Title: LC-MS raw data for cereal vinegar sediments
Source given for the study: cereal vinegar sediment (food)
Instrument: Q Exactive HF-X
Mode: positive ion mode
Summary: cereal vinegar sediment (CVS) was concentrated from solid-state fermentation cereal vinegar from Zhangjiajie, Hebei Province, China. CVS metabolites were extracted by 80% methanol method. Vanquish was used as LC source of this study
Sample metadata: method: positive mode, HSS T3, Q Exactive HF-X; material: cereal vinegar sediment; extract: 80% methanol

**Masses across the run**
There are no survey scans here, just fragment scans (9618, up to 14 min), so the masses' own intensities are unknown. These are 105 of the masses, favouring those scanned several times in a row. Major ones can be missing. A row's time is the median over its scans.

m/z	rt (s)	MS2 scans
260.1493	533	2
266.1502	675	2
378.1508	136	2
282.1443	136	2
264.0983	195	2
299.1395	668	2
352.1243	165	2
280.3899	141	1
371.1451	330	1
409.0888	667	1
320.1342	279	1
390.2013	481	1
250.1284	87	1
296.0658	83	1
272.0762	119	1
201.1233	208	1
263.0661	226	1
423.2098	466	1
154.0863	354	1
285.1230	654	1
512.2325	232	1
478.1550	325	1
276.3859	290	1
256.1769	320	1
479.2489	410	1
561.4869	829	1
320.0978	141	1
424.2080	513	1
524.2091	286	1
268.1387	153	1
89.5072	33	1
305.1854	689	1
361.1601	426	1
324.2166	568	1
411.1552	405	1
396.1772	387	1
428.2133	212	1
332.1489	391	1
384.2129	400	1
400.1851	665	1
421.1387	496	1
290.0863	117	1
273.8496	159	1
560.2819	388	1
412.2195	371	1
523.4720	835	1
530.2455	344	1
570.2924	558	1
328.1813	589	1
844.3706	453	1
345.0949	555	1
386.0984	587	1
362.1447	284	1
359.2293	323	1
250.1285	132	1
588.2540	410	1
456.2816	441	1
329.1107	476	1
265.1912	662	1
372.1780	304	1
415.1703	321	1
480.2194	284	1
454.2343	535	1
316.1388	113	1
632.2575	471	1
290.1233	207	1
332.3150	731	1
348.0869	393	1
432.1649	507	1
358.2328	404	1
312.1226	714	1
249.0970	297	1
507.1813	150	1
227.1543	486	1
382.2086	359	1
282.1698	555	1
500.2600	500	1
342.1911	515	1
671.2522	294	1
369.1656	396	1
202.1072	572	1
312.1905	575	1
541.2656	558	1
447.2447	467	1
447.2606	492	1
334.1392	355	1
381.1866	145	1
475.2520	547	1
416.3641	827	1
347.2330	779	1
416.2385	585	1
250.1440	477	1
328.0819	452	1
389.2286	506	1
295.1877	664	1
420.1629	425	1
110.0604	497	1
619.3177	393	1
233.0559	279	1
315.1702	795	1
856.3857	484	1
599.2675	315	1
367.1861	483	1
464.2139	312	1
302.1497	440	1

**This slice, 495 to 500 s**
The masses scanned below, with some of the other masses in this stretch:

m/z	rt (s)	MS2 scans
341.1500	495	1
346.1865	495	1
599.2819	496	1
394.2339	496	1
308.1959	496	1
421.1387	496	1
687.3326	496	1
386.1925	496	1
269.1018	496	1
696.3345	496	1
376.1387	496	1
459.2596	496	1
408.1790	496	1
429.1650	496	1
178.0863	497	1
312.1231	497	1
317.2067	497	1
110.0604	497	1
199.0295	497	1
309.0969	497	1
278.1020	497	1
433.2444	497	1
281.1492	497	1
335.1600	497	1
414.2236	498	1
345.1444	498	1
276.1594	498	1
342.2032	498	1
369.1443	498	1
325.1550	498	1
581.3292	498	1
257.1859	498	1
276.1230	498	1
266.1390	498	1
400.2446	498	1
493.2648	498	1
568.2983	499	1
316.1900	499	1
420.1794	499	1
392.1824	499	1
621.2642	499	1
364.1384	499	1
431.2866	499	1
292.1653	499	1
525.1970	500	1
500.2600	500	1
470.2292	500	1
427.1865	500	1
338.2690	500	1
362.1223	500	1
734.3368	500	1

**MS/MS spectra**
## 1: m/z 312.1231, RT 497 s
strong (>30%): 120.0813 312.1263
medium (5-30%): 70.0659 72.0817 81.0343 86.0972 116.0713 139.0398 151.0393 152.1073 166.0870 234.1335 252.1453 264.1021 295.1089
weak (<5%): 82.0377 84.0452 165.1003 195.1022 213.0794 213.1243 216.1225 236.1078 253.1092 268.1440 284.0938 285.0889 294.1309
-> Ion formula probably C18H18NO4+.
Assigned peaks:
- 70.0659: C4H8N+
- 72.0817: C4H10N+
- 81.0343: C5H5O+
- 84.0452: C4H6NO+
- 116.0713: C5H10NO2+
- 120.0813: C8H10N+
- 139.0398: C7H7O3+
- 151.0393: C8H7O3+
- 166.0870: C9H12NO2+
- 312.1263: precursor

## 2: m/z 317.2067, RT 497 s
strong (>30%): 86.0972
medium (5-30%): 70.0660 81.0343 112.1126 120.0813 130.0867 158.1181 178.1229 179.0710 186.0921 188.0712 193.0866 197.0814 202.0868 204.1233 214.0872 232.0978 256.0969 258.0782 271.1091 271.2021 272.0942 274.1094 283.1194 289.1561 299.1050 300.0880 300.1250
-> Ion formula probably C15H29N2O5+.
Assigned peaks:
- 70.0660: C4H8N+
- 81.0343: C5H5O+
- 86.0972: C5H12N+
- 112.1126: C7H14N+
- 120.0813: C8H10N+
- 130.0867: C6H12NO2+
- 158.1181: C8H16NO2+
- 186.0921: C12H12NO+
- 204.1233: C9H18NO4+
- 271.2021: C14H27N2O3+ (loss of CH2O2)

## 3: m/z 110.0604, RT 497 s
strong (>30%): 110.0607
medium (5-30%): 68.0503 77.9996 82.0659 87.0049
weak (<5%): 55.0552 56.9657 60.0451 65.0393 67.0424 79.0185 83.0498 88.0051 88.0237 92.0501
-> Ion formula probably C6H8NO+.
Assigned peaks:
- 55.0552: C4H7+ (loss of C2HNO)
- 60.0451: C2H6NO+ (loss of C4H2)
- 68.0503: C4H6N+ (loss of C2H2O)
- 79.0185: C5H3O+ (loss of CH5N)
- 82.0659: C5H8N+ (loss of CO)
- 83.0498: C5H7O+ (loss of HCN)
- 110.0607: precursor

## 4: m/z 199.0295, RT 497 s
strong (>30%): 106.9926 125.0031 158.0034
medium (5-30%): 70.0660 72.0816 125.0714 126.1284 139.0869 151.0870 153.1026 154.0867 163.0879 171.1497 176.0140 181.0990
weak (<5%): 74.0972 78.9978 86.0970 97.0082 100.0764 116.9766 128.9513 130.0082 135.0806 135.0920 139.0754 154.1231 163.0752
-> Formula: undetermined. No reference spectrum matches.

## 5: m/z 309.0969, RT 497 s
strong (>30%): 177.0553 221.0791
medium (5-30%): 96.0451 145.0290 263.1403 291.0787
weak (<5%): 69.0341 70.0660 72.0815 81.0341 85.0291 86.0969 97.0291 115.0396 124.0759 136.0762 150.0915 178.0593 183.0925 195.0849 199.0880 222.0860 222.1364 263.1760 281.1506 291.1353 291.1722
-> Composition C15H17O7+; not identified further.
Assigned peaks:
- 69.0341: C4H5O+
- 97.0291: C5H5O2+
- 145.0290: C9H5O2+
- 177.0553: C10H9O3+

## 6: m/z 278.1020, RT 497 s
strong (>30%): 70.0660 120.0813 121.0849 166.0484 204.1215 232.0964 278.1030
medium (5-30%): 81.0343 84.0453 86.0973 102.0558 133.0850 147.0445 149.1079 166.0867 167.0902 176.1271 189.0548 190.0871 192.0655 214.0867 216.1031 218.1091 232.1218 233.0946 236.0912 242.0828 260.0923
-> Ion formula probably C14H16NO5+.
Assigned peaks:
- 70.0660: C4H8N+
- 81.0343: C5H5O+
- 84.0453: C4H6NO+
- 102.0558: C4H8NO2+
- 120.0813: C8H10N+
- 147.0445: C9H7O2+
- 166.0867: C9H12NO2+
- 189.0548: C11H9O3+ (loss of C3H7NO2)
- 190.0871: C11H12NO2+ (loss of C3H4O3)
- 192.0655: C10H10NO3+ (loss of C4H6O2)
- 214.0867: C13H12NO2+ (loss of CH2O2 + H2O)
- 216.1031: C13H14NO2+ (loss of CH2O3)
- 242.0828: C14H12NO3+ (loss of 2 H2O)
- 260.0923: C14H14NO4+ (loss of H2O)
- 278.1030: precursor

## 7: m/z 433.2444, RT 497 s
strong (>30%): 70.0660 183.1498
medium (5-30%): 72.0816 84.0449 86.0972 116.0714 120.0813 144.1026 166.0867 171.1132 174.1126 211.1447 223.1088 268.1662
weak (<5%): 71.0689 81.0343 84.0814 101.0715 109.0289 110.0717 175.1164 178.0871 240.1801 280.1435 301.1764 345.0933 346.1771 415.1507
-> C22H33N4O5+; most likely C22H32N4O5 as [M+H]+. No structure assigned. Likely class: Polypeptides.
Assigned peaks:
- 70.0660: C4H8N+
- 72.0816: C4H10N+
- 84.0449: C4H6NO+
- 86.0972: C5H12N+
- 116.0714: C5H10NO2+
- 120.0813: C8H10N+
- 144.1026: C7H14NO2+
- 166.0867: C9H12NO2+
- 171.1132: C8H15N2O2+
- 174.1126: C8H16NO3+
- 178.0871: C10H12NO2+
- 183.1498: C10H19N2O+
- 211.1447: C11H19N2O2+
- 223.1088: C11H15N2O3+
- 268.1662: C13H22N3O3+

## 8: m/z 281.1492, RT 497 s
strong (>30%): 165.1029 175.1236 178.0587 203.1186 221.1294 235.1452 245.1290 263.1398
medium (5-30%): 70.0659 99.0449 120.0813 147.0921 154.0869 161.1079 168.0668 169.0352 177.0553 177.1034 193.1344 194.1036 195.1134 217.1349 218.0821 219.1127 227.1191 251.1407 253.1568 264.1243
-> Precursor loses H2O to 263.1398, 2 H2O to 245.1290, CH2O2 to 235.1452, C2H4O2 to 221.1294. Small ions: 168.0668 C8H10NO3+, 165.1029 C9H13N2O+, 161.1079 C10H13N2+, 154.0869 C8H12NO2+, 147.0921 C9H11N2+, 120.0813 C8H10N+, 99.0449 C5H7O2+, 70.0659 C4H8N+. Formula: undetermined. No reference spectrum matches.

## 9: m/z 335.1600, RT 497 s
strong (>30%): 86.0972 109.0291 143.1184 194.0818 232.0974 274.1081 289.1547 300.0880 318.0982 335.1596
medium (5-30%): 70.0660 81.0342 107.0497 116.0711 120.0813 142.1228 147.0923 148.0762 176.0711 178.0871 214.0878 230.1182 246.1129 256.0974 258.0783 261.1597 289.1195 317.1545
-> Precursor loses C2H6O to 289.1195, C2H2O3 to 261.1597. Small ions: 147.0923 C9H11N2+, 143.1184 C7H15N2O+, 120.0813 C8H10N+, 116.0711 C5H10NO2+, 109.0291 C6H5O2+, 107.0497 C7H7O+, 86.0972 C5H12N+, 81.0342 C5H5O+, 70.0660 C4H8N+. Formula: undetermined. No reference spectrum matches.

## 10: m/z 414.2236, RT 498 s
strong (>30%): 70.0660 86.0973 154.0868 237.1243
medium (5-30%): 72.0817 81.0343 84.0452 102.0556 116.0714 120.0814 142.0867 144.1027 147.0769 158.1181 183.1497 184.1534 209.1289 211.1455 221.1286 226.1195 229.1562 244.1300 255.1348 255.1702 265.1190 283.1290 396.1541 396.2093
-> Precursor loses C8H13NO5 to 211.1455. Tentative formulas, best first: C19H32N3O7+, score 0.90. The first would be C19H31N3O7 as [M+H]+. If C19H32N3O7+: assigned product ions: 265.1190 C13H17N2O4+, 255.1348 C12H19N2O4+, 244.1300 C10H18N3O4+, 237.1243 C12H17N2O3+, 229.1562 C11H21N2O3+, 226.1195 C10H16N3O3+, 221.1286 C12H17N2O2+, 211.1455 C11H19N2O2+, 209.1289 C11H17N2O2+, 183.1497 C10H19N2O+, 158.1181 C8H16NO2+, 154.0868 C8H12NO2+, 147.0769 C5H11N2O3+, 144.1027 C7H14NO2+, 142.0867 C7H12NO2+, 120.0814 C8H10N+, 116.0714 C5H10NO2+, 102.0556 C4H8NO2+, 86.0973 C5H12N+, 84.0452 C4H6NO+, 81.0343 C5H5O+, 72.0817 C4H10N+, 70.0660 C4H8N+. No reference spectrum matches.

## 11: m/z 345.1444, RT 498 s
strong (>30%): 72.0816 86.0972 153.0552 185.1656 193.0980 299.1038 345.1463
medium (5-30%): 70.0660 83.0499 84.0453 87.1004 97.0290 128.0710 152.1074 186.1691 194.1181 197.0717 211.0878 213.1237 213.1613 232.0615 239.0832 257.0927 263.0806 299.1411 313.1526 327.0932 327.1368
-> Composition C18H21N2O5+; not identified further.
Assigned peaks:
- 70.0660: C4H8N+
- 72.0816: C4H10N+
- 83.0499: C5H7O+
- 84.0453: C4H6NO+
- 86.0972: C5H12N+
- 97.0290: C5H5O2+
- 128.0710: C6H10NO2+
- 152.1074: C9H14NO+
- 153.0552: C8H9O3+
- 193.0980: C10H13N2O2+
- 194.1181: C11H16NO2+
- 197.0717: C12H9N2O+
- 211.0878: C13H11N2O+
- 213.1237: C10H17N2O3+
- 232.0615: C12H10NO4+
- 239.0832: C14H11N2O2+
- 257.0927: C14H13N2O3+ (loss of C4H8O2)
- 299.1038: C16H15N2O4+ (loss of C2H6O)
- 299.1411: C17H19N2O3+ (loss of CH2O2)
- 345.1463: precursor

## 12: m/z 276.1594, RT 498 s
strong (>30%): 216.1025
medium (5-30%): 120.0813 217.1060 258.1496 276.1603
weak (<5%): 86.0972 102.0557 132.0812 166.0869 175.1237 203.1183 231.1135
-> C16H22NO3+; most likely C16H21NO3 as [M+H]+. No structure assigned.
Assigned peaks:
- 120.0813: C8H10N+
- 216.1025: C13H14NO2+ (loss of C3H8O)
- 258.1496: C16H20NO2+ (loss of H2O)
- 276.1603: precursor

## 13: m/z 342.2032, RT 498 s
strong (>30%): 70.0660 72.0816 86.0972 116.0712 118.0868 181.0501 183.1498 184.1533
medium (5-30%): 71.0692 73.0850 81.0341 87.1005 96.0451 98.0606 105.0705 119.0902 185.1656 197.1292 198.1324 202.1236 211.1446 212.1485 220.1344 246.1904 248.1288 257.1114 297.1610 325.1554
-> Small ions: 118.0868 C5H12NO2+, 116.0712 C5H10NO2+, 105.0705 C8H9+, 98.0606 C5H8NO+, 96.0451 C5H6NO+, 86.0972 C5H12N+, 81.0341 C5H5O+, 72.0816 C4H10N+, 70.0660 C4H8N+. Formula: undetermined. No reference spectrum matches.

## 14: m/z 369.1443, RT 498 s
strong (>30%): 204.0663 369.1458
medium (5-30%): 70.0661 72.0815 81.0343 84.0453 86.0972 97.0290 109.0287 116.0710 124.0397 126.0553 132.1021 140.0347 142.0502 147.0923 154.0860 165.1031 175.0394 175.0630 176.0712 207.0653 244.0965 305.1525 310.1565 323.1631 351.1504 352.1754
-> C20H21N2O5+; most likely C20H20N2O5 as [M+H]+. No structure assigned.
Assigned peaks:
- 70.0661: C4H8N+
- 72.0815: C4H10N+
- 81.0343: C5H5O+
- 84.0453: C4H6NO+
- 86.0972: C5H12N+
- 97.0290: C5H5O2+
- 109.0287: C6H5O2+
- 116.0710: C5H10NO2+
- 124.0397: C6H6NO2+
- 126.0553: C6H8NO2+
- 132.1021: C6H14NO2+
- 140.0347: C6H6NO3+
- 142.0502: C6H8NO3+
- 147.0923: C9H11N2+
- 154.0860: C8H12NO2+
- 165.1031: C9H13N2O+
- 175.0394: C10H7O3+
- 176.0712: C10H10NO2+
- 204.0663: C11H10NO3+
- 207.0653: C11H11O4+
- 369.1458: precursor

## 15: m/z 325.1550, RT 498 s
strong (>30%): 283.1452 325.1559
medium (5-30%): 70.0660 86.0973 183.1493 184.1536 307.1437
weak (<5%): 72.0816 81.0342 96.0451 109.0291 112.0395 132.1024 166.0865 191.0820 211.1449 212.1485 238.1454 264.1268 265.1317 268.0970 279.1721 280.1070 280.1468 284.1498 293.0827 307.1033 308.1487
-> Composition C19H21N2O3+; not identified further.
Assigned peaks:
- 70.0660: C4H8N+
- 72.0816: C4H10N+
- 81.0342: C5H5O+
- 86.0973: C5H12N+
- 96.0451: C5H6NO+
- 109.0291: C6H5O2+
- 112.0395: C5H6NO2+
- 132.1024: C6H14NO2+
- 166.0865: C9H12NO2+
- 191.0820: C10H11N2O2+
- 268.0970: C16H14NO3+ (loss of C3H7N)
- 283.1452: C17H19N2O2+ (loss of C2H2O)
- 325.1559: precursor

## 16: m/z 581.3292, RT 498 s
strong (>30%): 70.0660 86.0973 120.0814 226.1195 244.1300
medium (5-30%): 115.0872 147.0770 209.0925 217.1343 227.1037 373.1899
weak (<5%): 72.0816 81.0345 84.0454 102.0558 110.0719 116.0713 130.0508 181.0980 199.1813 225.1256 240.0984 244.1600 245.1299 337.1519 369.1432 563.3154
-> Ion formula probably C27H45N6O8+. This spectrum alone may not be enough to confirm it.
Assigned peaks:
- 70.0660: C4H8N+
- 72.0816: C4H10N+
- 86.0973: C5H12N+
- 110.0719: C5H8N3+
- 115.0872: C5H11N2O+
- 120.0814: C8H10N+
- 147.0770: C5H11N2O3+
- 181.0980: C9H13N2O2+
- 209.0925: C10H13N2O3+
- 217.1343: C13H17N2O+
- 226.1195: C10H16N3O3+
- 227.1037: C10H15N2O4+
- 244.1300: C10H18N3O4+

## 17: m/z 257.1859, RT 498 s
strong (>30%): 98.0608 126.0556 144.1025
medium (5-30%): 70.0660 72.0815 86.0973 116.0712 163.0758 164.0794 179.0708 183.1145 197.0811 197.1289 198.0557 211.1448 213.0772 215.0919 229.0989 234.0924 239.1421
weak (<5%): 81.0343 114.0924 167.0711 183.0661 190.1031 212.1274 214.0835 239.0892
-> Ion formula probably C13H25N2O3+.
Assigned peaks:
- 70.0660: C4H8N+
- 72.0815: C4H10N+
- 81.0343: C5H5O+
- 86.0973: C5H12N+
- 98.0608: C5H8NO+
- 116.0712: C5H10NO2+
- 126.0556: C6H8NO2+
- 144.1025: C7H14NO2+
- 183.1145: C9H15N2O2+ (loss of C4H10O)
- 197.1289: C10H17N2O2+ (loss of C3H8O)
- 211.1448: C11H19N2O2+ (loss of C2H6O)

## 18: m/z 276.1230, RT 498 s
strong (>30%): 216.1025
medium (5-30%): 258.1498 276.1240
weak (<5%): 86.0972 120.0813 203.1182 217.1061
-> C15H18NO4+; most likely C15H17NO4 as [M+H]+. No structure assigned. Likely class: Carboxylic acids and derivatives.
Assigned peaks:
- 216.1025: C13H14NO2+ (loss of C2H4O2)
- 276.1240: precursor
Structure candidates for C15H17NO4 [M+H]+, most likely first:
- COC(=O)C(Cc1ccccc1)N1C(=O)CC(C)C1=O (in silico): 18%
- COC(=O)C1(C)CC(=O)C(Cc2ccccc2)NC1=O: 4%
- methyl 2-(2,6-dioxopiperidin-1-yl)-3-phenylpropanoate, COC(=O)C(Cc1ccccc1)N1C(=O)CCCC1=O: 3%
- something else: 75%

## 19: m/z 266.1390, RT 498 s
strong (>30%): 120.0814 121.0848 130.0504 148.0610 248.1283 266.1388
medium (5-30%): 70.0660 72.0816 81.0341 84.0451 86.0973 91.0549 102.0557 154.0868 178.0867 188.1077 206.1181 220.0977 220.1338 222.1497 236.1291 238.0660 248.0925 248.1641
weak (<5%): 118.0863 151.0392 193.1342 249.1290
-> Ion formula probably C14H20NO4+.
Assigned peaks:
- 70.0660: C4H8N+
- 72.0816: C4H10N+
- 81.0341: C5H5O+
- 84.0451: C4H6NO+
- 86.0973: C5H12N+
- 91.0549: C7H7+
- 102.0557: C4H8NO2+
- 120.0814: C8H10N+
- 130.0504: C5H8NO3+
- 148.0610: C5H10NO4+
- 154.0868: C8H12NO2+
- 178.0867: C10H12NO2+ (loss of C4H8O2)
- 188.1077: C12H14NO+ (loss of C2H6O3)
- 206.1181: C12H16NO2+ (loss of C2H4O2)
- 220.0977: C12H14NO3+ (loss of C2H6O)
- 220.1338: C13H18NO2+ (loss of CH2O2)
- 222.1497: C13H20NO2+ (loss of CO2)
- 236.1291: C13H18NO3+ (loss of CH2O)
- 248.1283: C14H18NO3+ (loss of H2O)
- 266.1388: precursor

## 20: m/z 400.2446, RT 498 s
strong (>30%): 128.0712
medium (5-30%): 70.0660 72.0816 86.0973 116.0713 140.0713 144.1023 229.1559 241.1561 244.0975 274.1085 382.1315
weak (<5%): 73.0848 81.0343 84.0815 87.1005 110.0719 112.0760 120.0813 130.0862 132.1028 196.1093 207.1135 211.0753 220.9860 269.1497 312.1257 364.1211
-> C19H34N3O6+; most likely C19H33N3O6 as [M+H]+. No structure assigned.
Assigned peaks:
- 70.0660: C4H8N+
- 72.0816: C4H10N+
- 86.0973: C5H12N+
- 116.0713: C5H10NO2+
- 120.0813: C8H10N+
- 128.0712: C6H10NO2+
- 130.0862: C6H12NO2+
- 132.1028: C6H14NO2+
- 140.0713: C7H10NO2+
- 144.1023: C7H14NO2+
- 229.1559: C11H21N2O3+
- 241.1561: C12H21N2O3+

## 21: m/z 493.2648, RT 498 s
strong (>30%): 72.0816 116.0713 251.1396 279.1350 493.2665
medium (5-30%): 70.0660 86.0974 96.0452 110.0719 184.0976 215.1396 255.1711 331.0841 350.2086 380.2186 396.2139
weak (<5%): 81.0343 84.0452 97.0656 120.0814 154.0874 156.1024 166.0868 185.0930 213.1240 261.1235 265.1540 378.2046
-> C24H37N4O7+; most likely C24H36N4O7 as [M+H]+. No structure assigned.
Assigned peaks:
- 70.0660: C4H8N+
- 72.0816: C4H10N+
- 81.0343: C5H5O+
- 86.0974: C5H12N+
- 96.0452: C5H6NO+
- 97.0656: C6H9O+
- 110.0719: C5H8N3+
- 116.0713: C5H10NO2+
- 120.0814: C8H10N+
- 154.0874: C8H12NO2+
- 156.1024: C8H14NO2+
- 166.0868: C9H12NO2+
- 184.0976: C9H14NO3+
- 185.0930: C8H13N2O3+
- 215.1396: C10H19N2O3+
- 251.1396: C13H19N2O3+
- 255.1711: C13H23N2O3+
- 279.1350: C14H19N2O4+
- 350.2086: C18H28N3O4+
- 378.2046: C19H28N3O5+
- 380.2186: C19H30N3O5+
- 396.2139: C19H30N3O6+ (loss of C5H7NO)
- 493.2665: precursor

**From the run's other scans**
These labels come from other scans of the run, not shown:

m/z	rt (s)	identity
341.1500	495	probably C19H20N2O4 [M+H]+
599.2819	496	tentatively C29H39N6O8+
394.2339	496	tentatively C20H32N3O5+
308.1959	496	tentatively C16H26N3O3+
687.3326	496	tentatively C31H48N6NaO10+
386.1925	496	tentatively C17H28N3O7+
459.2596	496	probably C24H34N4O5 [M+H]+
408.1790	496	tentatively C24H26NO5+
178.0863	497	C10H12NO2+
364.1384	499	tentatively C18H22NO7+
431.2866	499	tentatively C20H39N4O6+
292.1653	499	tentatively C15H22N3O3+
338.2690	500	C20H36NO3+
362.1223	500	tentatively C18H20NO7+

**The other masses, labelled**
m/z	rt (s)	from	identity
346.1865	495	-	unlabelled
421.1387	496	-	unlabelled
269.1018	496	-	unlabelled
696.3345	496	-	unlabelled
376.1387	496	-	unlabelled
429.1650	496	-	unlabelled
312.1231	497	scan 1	tentatively C18H18NO4+
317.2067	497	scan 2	tentatively C15H29N2O5+
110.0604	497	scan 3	tentatively C6H8NO+
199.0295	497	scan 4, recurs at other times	unlabelled (perhaps background, or a peak's tail)
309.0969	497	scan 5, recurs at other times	C15H17O7+ (perhaps background, or a peak's tail)
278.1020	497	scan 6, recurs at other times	tentatively C14H16NO5+ (perhaps background, or a peak's tail)
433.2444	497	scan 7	probably C22H32N4O5 [M+H]+
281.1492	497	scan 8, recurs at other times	unlabelled (perhaps background, or a peak's tail)
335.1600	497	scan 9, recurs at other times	unlabelled (perhaps background, or a peak's tail)
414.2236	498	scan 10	unlabelled
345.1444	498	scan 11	C18H21N2O5+
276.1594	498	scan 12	probably C16H21NO3 [M+H]+
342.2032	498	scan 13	unlabelled
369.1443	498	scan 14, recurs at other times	probably C20H20N2O5 [M+H]+ (perhaps background, or a peak's tail)
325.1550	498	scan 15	C19H21N2O3+
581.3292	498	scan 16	tentatively C27H45N6O8+
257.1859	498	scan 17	tentatively C13H25N2O3+
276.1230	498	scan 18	probably C15H17NO4 [M+H]+
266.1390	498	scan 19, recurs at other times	tentatively C14H20NO4+ (perhaps background, or a peak's tail)
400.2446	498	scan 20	probably C19H33N3O6 [M+H]+
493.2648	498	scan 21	probably C24H36N4O7 [M+H]+
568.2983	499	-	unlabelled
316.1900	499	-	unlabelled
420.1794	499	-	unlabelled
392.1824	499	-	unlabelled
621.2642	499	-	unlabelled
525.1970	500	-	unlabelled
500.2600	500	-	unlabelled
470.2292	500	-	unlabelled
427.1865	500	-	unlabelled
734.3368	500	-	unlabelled